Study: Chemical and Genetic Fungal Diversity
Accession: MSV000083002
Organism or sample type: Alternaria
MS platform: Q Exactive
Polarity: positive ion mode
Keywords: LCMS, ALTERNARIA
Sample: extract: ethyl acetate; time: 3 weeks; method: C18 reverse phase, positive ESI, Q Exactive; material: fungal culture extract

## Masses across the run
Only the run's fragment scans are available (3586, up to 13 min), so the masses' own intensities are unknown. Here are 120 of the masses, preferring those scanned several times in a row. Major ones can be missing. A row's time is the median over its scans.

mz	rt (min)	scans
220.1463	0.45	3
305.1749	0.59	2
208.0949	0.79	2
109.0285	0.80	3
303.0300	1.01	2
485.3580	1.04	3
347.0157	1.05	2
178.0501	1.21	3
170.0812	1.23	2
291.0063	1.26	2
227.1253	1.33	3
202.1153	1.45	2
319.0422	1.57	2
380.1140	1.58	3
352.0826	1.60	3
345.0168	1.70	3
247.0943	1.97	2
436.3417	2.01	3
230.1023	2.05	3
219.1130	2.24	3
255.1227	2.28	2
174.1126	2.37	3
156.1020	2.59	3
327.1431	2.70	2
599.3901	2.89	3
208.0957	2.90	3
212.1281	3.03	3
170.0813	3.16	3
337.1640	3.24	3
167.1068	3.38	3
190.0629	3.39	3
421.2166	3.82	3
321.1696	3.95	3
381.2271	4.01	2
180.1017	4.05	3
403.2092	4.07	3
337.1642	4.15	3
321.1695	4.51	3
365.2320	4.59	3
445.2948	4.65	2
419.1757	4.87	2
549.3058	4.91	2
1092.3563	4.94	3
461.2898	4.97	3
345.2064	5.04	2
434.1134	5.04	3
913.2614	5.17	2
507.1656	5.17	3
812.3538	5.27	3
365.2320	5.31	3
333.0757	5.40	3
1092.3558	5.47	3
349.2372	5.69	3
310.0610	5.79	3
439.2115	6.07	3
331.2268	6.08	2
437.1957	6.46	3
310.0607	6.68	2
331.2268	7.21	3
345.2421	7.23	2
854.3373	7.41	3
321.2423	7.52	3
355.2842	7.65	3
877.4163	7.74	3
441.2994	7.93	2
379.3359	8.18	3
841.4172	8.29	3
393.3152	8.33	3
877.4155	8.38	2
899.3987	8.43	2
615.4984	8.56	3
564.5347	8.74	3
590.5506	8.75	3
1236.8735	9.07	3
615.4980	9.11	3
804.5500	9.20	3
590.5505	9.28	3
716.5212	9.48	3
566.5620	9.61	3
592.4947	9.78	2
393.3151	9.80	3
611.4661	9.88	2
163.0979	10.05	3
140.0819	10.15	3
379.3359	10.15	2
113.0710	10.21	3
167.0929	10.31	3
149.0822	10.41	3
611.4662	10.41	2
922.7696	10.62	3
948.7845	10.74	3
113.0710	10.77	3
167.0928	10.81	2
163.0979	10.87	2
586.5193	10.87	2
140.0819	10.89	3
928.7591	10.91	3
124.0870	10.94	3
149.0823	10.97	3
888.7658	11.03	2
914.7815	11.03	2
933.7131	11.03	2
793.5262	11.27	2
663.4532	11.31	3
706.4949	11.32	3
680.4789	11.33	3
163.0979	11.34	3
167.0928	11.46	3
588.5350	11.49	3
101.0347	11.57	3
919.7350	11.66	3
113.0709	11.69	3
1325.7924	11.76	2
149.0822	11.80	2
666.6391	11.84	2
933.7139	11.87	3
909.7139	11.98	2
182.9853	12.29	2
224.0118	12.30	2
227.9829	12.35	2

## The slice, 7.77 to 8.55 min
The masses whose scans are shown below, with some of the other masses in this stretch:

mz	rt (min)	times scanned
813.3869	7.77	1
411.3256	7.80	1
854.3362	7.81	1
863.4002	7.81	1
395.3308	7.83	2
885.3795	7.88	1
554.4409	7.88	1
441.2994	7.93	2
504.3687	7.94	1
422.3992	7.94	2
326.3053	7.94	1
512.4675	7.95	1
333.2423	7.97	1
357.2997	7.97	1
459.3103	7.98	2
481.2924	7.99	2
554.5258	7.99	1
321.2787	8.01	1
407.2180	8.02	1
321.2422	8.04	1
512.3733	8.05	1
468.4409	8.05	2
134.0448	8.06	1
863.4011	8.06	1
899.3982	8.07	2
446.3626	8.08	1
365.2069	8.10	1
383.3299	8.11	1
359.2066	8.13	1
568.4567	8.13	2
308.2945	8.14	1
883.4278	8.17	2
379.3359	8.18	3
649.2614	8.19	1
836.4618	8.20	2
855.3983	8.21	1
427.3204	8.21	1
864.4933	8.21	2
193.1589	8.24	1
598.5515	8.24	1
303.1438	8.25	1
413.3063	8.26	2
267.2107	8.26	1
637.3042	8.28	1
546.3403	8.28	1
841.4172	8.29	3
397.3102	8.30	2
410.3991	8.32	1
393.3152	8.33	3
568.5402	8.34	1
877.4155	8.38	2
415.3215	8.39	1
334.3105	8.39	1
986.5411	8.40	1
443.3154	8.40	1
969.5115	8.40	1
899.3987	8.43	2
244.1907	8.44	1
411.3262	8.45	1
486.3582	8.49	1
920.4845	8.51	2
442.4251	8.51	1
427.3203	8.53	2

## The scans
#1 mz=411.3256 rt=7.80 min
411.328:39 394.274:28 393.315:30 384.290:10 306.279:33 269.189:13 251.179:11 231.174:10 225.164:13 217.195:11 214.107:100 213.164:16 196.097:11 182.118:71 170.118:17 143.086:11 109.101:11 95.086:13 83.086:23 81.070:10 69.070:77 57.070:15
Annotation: Ion formula C28H43O2+; adduct and structure open. This scan alone may not settle the call.

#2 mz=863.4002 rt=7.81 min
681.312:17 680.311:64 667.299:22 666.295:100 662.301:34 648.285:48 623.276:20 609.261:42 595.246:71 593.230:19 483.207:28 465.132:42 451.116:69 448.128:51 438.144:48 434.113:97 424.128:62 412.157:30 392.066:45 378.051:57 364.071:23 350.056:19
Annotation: No confident match or formula.

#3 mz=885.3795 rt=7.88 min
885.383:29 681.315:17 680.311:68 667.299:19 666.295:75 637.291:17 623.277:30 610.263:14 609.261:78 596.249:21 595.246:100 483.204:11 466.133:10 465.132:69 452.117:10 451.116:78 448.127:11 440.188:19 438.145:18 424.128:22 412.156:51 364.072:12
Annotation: Unknown.

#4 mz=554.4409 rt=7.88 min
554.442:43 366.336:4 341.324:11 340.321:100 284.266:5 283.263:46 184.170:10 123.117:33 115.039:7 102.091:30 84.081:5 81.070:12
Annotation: Ion formula C32H60NO6+; adduct and structure open.
Peak formulas, by exact mass:
- 81.070 = C6H9+
- 84.081 = C5H10N+
- 102.091 = C5H12NO+
- 115.039 = C5H7O3+
- 123.117 = C9H15+
- 184.170 = C11H22NO+
- 283.263 = C18H35O2+
- 340.321 = C21H42NO2+
- 366.336 = C23H44NO2+
- 554.442 = C32H60NO6+ precursor

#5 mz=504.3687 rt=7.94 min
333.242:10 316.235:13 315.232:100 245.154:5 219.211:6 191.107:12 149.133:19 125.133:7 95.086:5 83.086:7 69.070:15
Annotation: Ion formula C30H50NO5+; adduct and structure open.
Peak formulas, by exact mass:
- 69.070 = C5H9+
- 83.086 = C6H11+
- 95.086 = C7H11+
- 125.133 = C9H17+
- 149.133 = C11H17+
- 191.107 = C12H15O2+
- 219.211 = C16H27+
- 245.154 = C16H21O2+
- 315.232 = C21H31O2+
- 333.242 = C21H33O3+

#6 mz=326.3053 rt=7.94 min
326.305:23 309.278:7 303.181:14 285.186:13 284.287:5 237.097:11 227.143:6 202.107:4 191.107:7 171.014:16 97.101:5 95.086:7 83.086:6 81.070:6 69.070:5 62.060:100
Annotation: Level 3: NAE 18:1 | C20H39NO2 | [M+H]+.
Peak formulas, by exact mass:
- 62.060 = C2H8NO+
- 69.070 = C5H9+
- 81.070 = C6H9+
- 83.086 = C6H11+
- 95.086 = C7H11+
- 97.101 = C7H13+
- 326.305 = C20H40NO2+ precursor

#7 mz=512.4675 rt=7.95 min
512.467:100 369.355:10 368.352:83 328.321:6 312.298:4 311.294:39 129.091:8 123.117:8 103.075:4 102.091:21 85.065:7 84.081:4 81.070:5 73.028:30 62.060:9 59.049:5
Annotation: Ion formula C31H62NO4+; adduct and structure open.
Peak formulas, by exact mass:
- 59.049 = C3H7O+
- 62.060 = C2H8NO+
- 73.028 = C3H5O2+
- 81.070 = C6H9+
- 84.081 = C5H10N+
- 85.065 = C5H9O+
- 102.091 = C5H12NO+
- 103.075 = C5H11O2+
- 123.117 = C9H15+
- 129.091 = C7H13O2+
- 311.294 = C20H39O2+
- 328.321 = C20H42NO2+
- 368.352 = C23H46NO2+
- 512.467 = C31H62NO4+ precursor

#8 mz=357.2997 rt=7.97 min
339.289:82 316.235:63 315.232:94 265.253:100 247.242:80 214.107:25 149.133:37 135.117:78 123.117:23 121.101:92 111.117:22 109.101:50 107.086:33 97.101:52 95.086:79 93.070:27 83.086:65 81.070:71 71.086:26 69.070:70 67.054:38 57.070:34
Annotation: Lipid MG 18:1 (C21H40O4, [M+H]+); chains and positions are not fixed.
Peak formulas, by exact mass:
- 57.070 = C4H9+
- 67.054 = C5H7+
- 69.070 = C5H9+
- 71.086 = C5H11+
- 81.070 = C6H9+
- 83.086 = C6H11+
- 93.070 = C7H9+
- 95.086 = C7H11+
- 97.101 = C7H13+
- 107.086 = C8H11+
- 109.101 = C8H13+
- 111.117 = C8H15+
- 121.101 = C9H13+
- 123.117 = C9H15+
- 135.117 = C10H15+
- 149.133 = C11H17+
- 247.242 = C18H31+
- 265.253 = C18H33O+ loss of C3H8O3
- 339.289 = C21H39O3+ loss of H2O

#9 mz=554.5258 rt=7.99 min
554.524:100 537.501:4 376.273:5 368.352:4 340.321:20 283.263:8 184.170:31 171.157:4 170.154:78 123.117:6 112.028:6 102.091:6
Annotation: Ion formula probably C33H68N3O3+. Another ion of the same compound would help confirm this.
Peak formulas, by exact mass:
- 102.091 = C5H12NO+
- 123.117 = C9H15+
- 170.154 = C10H20NO+
- 184.170 = C11H22NO+
- 283.263 = C18H35O2+
- 340.321 = C21H42NO2+
- 368.352 = C23H46NO2+
- 554.524 = C33H68N3O3+ precursor

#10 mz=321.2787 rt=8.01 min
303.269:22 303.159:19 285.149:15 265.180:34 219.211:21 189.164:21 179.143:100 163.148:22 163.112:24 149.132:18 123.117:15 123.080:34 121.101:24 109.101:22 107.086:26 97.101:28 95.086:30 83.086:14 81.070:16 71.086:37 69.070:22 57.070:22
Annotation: Ion formula C21H37O2+; adduct and structure open.
Peak formulas, by exact mass:
- 57.070 = C4H9+
- 69.070 = C5H9+
- 71.086 = C5H11+
- 81.070 = C6H9+
- 83.086 = C6H11+
- 95.086 = C7H11+
- 97.101 = C7H13+
- 107.086 = C8H11+
- 109.101 = C8H13+
- 121.101 = C9H13+
- 123.080 = C8H11O+
- 123.117 = C9H15+
- 149.132 = C11H17+
- 163.112 = C11H15O+
- 163.148 = C12H19+
- 179.143 = C12H19O+
- 189.164 = C14H21+
- 219.211 = C16H27+
- 303.269 = C21H35O+ loss of H2O

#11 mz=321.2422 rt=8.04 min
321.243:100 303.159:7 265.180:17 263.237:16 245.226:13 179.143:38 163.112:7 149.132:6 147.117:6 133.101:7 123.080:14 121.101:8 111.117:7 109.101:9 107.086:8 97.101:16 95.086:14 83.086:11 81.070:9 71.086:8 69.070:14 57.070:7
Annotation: Ion C20H33O3+, likely [M+H]+ of C20H32O3; structure open.
Peak formulas, by exact mass:
- 57.070 = C4H9+
- 69.070 = C5H9+
- 71.086 = C5H11+
- 81.070 = C6H9+
- 83.086 = C6H11+
- 95.086 = C7H11+
- 97.101 = C7H13+
- 107.086 = C8H11+
- 109.101 = C8H13+
- 111.117 = C8H15+
- 121.101 = C9H13+
- 123.080 = C8H11O+
- 133.101 = C10H13+
- 147.117 = C11H15+
- 149.132 = C11H17+
- 163.112 = C11H15O+
- 179.143 = C12H19O+
- 245.226 = C18H29+ loss of C2H4O3
- 263.237 = C18H31O+ loss of C2H2O2
- 265.180 = C16H25O3+ loss of C4H8
- 321.243 = C20H33O3+ precursor

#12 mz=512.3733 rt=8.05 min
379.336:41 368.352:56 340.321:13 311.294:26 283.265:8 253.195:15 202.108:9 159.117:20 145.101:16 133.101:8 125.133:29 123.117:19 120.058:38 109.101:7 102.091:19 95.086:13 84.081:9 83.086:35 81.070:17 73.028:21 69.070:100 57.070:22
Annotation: Ion formula probably C32H50NO4+.
Peak formulas, by exact mass:
- 57.070 = C4H9+
- 69.070 = C5H9+
- 73.028 = C3H5O2+
- 81.070 = C6H9+
- 83.086 = C6H11+
- 84.081 = C5H10N+
- 95.086 = C7H11+
- 102.091 = C5H12NO+
- 109.101 = C8H13+
- 120.058 = C8H8O+•
- 123.117 = C9H15+
- 125.133 = C9H17+
- 133.101 = C10H13+
- 145.101 = C11H13+
- 159.117 = C12H15+
- 202.108 = C9H16NO4+
- 253.195 = C19H25+
- 311.294 = C20H39O2+
- 340.321 = C21H42NO2+
- 379.336 = C28H43+

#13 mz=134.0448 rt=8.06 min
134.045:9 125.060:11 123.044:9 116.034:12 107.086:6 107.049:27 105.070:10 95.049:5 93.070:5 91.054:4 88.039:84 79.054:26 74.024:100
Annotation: [M+H]+ of C4H7NO4; best candidate, uncertain: Aspartic acid, NC(CC(=O)O)C(=O)O.
Chance of each structure for C4H7NO4 [M+H]+:
- 0.56 Aspartic acid, NC(CC(=O)O)C(=O)O
- 0.03 2-acetyloxy-2-aminoacetic acid, CC(=O)OC(N)C(=O)O
- 0.41 none of these
Peak formulas, by exact mass:
- 74.024 = C2H4NO2+ loss of C2H4O2
- 88.039 = C3H6NO2+ loss of CH2O2
- 116.034 = C4H6NO3+ loss of H2O
- 134.045 = C4H8NO4+ precursor

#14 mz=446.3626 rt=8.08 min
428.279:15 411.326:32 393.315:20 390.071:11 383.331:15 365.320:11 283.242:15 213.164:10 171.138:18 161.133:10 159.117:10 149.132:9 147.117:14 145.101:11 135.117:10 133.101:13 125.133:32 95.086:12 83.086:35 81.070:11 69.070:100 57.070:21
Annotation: Ion C28H48NO3+, likely [M+NH4]+ of C28H44O3; structure open.
Peak formulas, by exact mass:
- 57.070 = C4H9+
- 69.070 = C5H9+
- 81.070 = C6H9+
- 83.086 = C6H11+
- 95.086 = C7H11+
- 125.133 = C9H17+
- 133.101 = C10H13+
- 135.117 = C10H15+
- 145.101 = C11H13+
- 147.117 = C11H15+
- 149.132 = C11H17+
- 159.117 = C12H15+
- 161.133 = C12H17+
- 171.138 = C10H19O2+
- 213.164 = C16H21+
- 283.242 = C21H31+
- 365.320 = C27H41+
- 383.331 = C27H43O+ loss of CH5NO2
- 393.315 = C28H41O+ loss of 2 H2O + NH3
- 411.326 = C28H43O2+ loss of H2O + NH3

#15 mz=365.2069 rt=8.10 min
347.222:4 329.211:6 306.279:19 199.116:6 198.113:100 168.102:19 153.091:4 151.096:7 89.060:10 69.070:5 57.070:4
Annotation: Elutes with scan 11, and together they fit one molecule, C20H32O3, as [M+H]+ there and [M+2Na-H]+ here. Going by this scan only: Small ions: 168.102 C9H14NO2+, 151.096 C6H15O4+, 89.060 C4H9O2+. Ranked ion formulas (unconfirmed): C19H29N2O5+, score 0.25.

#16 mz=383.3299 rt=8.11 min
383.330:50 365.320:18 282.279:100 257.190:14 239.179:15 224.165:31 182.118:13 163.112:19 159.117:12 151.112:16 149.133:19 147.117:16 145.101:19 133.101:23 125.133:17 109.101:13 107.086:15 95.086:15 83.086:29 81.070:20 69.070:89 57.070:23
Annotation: Ion formula C27H43O+; adduct and structure open.
Peak formulas, by exact mass:
- 57.070 = C4H9+
- 69.070 = C5H9+
- 81.070 = C6H9+
- 83.086 = C6H11+
- 95.086 = C7H11+
- 107.086 = C8H11+
- 109.101 = C8H13+
- 125.133 = C9H17+
- 133.101 = C10H13+
- 145.101 = C11H13+
- 147.117 = C11H15+
- 149.133 = C11H17+
- 151.112 = C10H15O+
- 159.117 = C12H15+
- 163.112 = C11H15O+
- 239.179 = C18H23+
- 257.190 = C18H25O+
- 365.320 = C27H41+ loss of H2O
- 383.330 = C27H43O+ precursor

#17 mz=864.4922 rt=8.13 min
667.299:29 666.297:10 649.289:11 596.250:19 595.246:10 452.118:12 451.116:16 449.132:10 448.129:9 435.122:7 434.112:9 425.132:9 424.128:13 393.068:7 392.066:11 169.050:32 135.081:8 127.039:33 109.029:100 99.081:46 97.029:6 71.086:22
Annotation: Small ions: 169.050 C8H9O4+, 135.081 C9H11O+, 127.039 C6H7O3+, 109.029 C6H5O2+, 99.081 C6H11O+, 97.029 C5H5O2+, 71.086 C5H11+.

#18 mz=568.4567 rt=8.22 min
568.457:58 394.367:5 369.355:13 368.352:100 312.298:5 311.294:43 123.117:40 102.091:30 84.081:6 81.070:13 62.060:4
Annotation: Ion C33H62NO6+, likely [M+H]+ of C33H61NO6; structure open.
Chance of each structure for C33H61NO6 [M+H]+:
- 0.22 CCCCCCCCCCCCCCCCCC(=O)OCCN1C(C)(C)CC(OC(=O)CCC(=O)O)CC1(C)C (in silico)
- 0.78 none of these
Peak formulas, by exact mass:
- 62.060 = C2H8NO+
- 81.070 = C6H9+
- 84.081 = C5H10N+
- 102.091 = C5H12NO+
- 123.117 = C9H15+
- 311.294 = C20H39O2+
- 368.352 = C23H46NO2+
- 394.367 = C25H48NO2+
- 568.457 = C33H62NO6+ precursor

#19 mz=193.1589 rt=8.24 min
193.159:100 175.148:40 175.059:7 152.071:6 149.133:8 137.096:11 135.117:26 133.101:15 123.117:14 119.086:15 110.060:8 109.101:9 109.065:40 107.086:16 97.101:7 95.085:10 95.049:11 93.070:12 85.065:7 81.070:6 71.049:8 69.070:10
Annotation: Ion formula C13H21O+; adduct and structure open.
Chance of each structure for C13H20O [M+H]+:
- 0.39 Ionone, CC(=O)C=CC1C(C)=CCCC1(C)C
- 0.10 pseudoionone, CC(=O)C=CC=C(C)CCC=C(C)C
- 0.04 7-methyl-4-propan-2-yl-1,3,3a,4,5,7a-hexahydroinden-2-one, CC1=CCC(C(C)C)C2CC(=O)CC12
- 0.47 none of these
Peak formulas, by exact mass:
- 69.070 = C5H9+
- 71.049 = C4H7O+
- 81.070 = C6H9+
- 85.065 = C5H9O+
- 93.070 = C7H9+
- 95.049 = C6H7O+ loss of C7H14
- 95.085 = C7H11+ loss of C6H10O
- 97.101 = C7H13+ loss of C6H8O
- 107.086 = C8H11+ loss of C5H10O
- 109.065 = C7H9O+ loss of C6H12
- 109.101 = C8H13+ loss of C5H8O
- 119.086 = C9H11+ loss of C4H10O
- 123.117 = C9H15+ loss of C4H6O
- 133.101 = C10H13+ loss of C3H8O
- 135.117 = C10H15+ loss of C3H6O
- 137.096 = C9H13O+ loss of C4H8
- 149.133 = C11H17+ loss of C2H4O
- 175.148 = C13H19+ loss of H2O
- 193.159 = C13H21O+ precursor

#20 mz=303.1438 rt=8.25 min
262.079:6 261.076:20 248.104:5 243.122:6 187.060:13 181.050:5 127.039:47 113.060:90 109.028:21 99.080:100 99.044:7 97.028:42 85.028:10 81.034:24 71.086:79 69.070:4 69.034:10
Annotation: Ion formula C14H23O7+; adduct and structure open.
Peak formulas, by exact mass:
- 69.034 = C4H5O+
- 69.070 = C5H9+
- 71.086 = C5H11+
- 81.034 = C5H5O+
- 85.028 = C4H5O2+
- 97.028 = C5H5O2+
- 99.044 = C5H7O2+
- 99.080 = C6H11O+
- 109.028 = C6H5O2+
- 113.060 = C6H9O2+
- 127.039 = C6H7O3+
- 187.060 = C8H11O5+

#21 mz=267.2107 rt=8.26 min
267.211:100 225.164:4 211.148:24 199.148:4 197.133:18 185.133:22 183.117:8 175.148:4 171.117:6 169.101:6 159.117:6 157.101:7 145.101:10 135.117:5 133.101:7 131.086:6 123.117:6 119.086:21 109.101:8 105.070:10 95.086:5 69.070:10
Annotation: Ion formula C20H27+; adduct and structure open.
Peak formulas, by exact mass:
- 69.070 = C5H9+
- 95.086 = C7H11+
- 105.070 = C8H9+
- 109.101 = C8H13+
- 119.086 = C9H11+
- 123.117 = C9H15+
- 131.086 = C10H11+
- 133.101 = C10H13+
- 135.117 = C10H15+
- 145.101 = C11H13+
- 157.101 = C12H13+
- 159.117 = C12H15+
- 169.101 = C13H13+ loss of C7H14
- 171.117 = C13H15+ loss of C7H12
- 175.148 = C13H19+ loss of C7H8
- 183.117 = C14H15+ loss of C6H12
- 185.133 = C14H17+ loss of C6H10
- 197.133 = C15H17+ loss of C5H10
- 199.148 = C15H19+ loss of C5H8
- 211.148 = C16H19+ loss of C4H8
- 225.164 = C17H21+ loss of C3H6
- 267.211 = C20H27+ precursor

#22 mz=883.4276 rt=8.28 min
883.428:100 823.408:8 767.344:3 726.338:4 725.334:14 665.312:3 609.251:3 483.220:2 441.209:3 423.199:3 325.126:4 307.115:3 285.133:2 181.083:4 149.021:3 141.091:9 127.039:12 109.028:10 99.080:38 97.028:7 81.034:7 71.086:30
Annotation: Ion formula probably C42H68NaO18+. This scan alone may not settle the call.
Peak formulas, by exact mass:
- 71.086 = C5H11+
- 81.034 = C5H5O+
- 97.028 = C5H5O2+
- 99.080 = C6H11O+
- 109.028 = C6H5O2+
- 127.039 = C6H7O3+
- 141.091 = C8H13O2+
- 149.021 = C6H6NaO3+
- 181.083 = C8H14NaO3+
- 285.133 = C14H21O6+
- 307.115 = C14H20NaO6+
- 325.126 = C14H22NaO7+
- 423.199 = C20H32NaO8+
- 441.209 = C20H34NaO9+
- 483.220 = C22H36NaO10+
- 609.251 = C28H42NaO13+
- 725.334 = C34H54NaO15+
- 767.344 = C36H56NaO16+
- 823.408 = C40H64NaO16+ loss of C2H4O2
- 883.428 = C42H68NaO18+ precursor

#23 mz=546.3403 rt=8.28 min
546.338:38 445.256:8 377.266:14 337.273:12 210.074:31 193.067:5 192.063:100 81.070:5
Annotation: Ion C29H49NNaO7+, likely [M+Na]+ of C29H49NO7; structure open.
Peak formulas, by exact mass:
- 81.070 = C6H9+
- 192.063 = C8H11NNaO3+
- 210.074 = C8H13NNaO4+
- 337.273 = C21H37O3+
- 377.266 = C21H38NaO4+
- 445.256 = C24H38NaO6+
- 546.338 = C29H49NNaO7+ precursor

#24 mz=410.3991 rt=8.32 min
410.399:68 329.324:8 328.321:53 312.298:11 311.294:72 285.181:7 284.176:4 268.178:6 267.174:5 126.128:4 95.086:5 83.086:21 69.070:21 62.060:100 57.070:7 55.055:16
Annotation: [M+H]+ of NAE 24:1, C26H51NO2 (rule-based lipid annotation).
Peak formulas, by exact mass:
- 55.055 = C4H7+
- 57.070 = C4H9+
- 62.060 = C2H8NO+
- 69.070 = C5H9+
- 83.086 = C6H11+
- 95.086 = C7H11+
- 126.128 = C8H16N+
- 311.294 = C20H39O2+ loss of C6H13N
- 328.321 = C20H42NO2+ loss of C6H10
- 410.399 = C26H52NO2+ precursor

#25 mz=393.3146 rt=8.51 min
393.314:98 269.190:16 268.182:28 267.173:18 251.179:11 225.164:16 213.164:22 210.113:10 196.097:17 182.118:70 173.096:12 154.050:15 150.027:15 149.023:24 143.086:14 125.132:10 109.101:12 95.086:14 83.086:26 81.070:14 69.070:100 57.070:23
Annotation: Ion formula C28H41O+; adduct and structure open. This scan alone may not settle the call.
Peak formulas, by exact mass:
- 57.070 = C4H9+
- 69.070 = C5H9+
- 81.070 = C6H9+
- 83.086 = C6H11+
- 95.086 = C7H11+
- 109.101 = C8H13+
- 125.132 = C9H17+
- 143.086 = C11H11+
- 173.096 = C12H13O+
- 213.164 = C16H21+
- 225.164 = C17H21+
- 251.179 = C19H23+
- 268.182 = C19H24O+•
- 269.190 = C19H25O+
- 393.314 = C28H41O+ precursor

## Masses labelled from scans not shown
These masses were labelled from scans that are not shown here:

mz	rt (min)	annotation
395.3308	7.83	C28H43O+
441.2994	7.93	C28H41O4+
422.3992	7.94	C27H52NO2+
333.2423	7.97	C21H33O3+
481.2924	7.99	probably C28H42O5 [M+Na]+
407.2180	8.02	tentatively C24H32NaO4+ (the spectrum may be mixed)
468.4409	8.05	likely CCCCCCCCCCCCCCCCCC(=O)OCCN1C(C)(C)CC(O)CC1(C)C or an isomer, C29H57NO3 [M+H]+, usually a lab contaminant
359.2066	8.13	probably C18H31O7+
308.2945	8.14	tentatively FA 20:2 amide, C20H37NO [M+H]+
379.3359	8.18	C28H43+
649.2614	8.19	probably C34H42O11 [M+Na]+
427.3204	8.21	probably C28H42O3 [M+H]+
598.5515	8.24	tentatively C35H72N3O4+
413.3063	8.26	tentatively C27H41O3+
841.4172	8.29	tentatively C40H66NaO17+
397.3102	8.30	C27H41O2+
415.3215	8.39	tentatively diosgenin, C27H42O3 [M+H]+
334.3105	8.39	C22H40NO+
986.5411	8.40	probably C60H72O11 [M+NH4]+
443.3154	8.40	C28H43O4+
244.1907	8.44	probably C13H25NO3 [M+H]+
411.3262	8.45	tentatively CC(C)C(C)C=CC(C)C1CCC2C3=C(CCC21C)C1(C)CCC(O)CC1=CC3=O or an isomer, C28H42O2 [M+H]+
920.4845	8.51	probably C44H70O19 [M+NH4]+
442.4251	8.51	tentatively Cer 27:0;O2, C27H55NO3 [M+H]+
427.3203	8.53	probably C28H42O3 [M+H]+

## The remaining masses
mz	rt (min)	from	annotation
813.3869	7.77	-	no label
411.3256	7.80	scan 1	probably C28H43O2+
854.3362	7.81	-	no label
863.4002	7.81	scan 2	no label
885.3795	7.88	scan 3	no label
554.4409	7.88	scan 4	C32H60NO6+
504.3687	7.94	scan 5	C30H50NO5+
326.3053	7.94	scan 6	NAE 18:1, C20H39NO2 [M+H]+
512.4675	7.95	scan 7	C31H62NO4+
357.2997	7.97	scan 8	MG 18:1, C21H40O4 [M+H]+
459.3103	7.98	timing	probably [M+H]+ of the molecule that gives 481.2924 (C28H42O5)
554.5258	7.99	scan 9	tentatively C33H68N3O3+
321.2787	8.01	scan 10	C21H37O2+
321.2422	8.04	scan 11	probably C20H32O3 [M+H]+
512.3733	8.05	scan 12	tentatively C32H50NO4+
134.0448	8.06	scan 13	tentatively Aspartic acid, C4H7NO4 [M+H]+
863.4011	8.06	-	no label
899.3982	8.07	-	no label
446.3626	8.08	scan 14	probably C28H44O3 [M+NH4]+
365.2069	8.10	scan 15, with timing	probably [M+2Na-H]+ of the molecule that gives 321.2422 (C20H32O3)
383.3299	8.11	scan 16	C27H43O+
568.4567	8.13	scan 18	probably C33H61NO6 [M+H]+
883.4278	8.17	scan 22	tentatively C42H68NaO18+
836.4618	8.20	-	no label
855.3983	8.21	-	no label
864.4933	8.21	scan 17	no label
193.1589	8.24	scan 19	C13H21O+
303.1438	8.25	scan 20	C14H23O7+
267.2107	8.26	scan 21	C20H27+
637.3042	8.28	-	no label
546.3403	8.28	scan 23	probably C29H49NO7 [M+Na]+
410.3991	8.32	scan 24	NAE 24:1, C26H51NO2 [M+H]+
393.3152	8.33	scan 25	probably C28H41O+
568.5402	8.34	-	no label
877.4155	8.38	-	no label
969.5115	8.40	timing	probably [M+H]+ of the molecule that gives 986.5411 (C60H72O11)
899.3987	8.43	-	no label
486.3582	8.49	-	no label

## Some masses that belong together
- At 7.99 min, 2 masses probably come from one molecule, C28H42O5: 481.2924 [M+Na]+ and 459.3103 [M+H]+.
- At 8.04 min, 2 masses probably come from one molecule, C20H32O3: 321.2422 [M+H]+ and 365.2069 [M+2Na-H]+.
- At 8.40 min, 2 masses probably come from one molecule, C60H72O11: 986.5411 [M+NH4]+ and 969.5115 [M+H]+.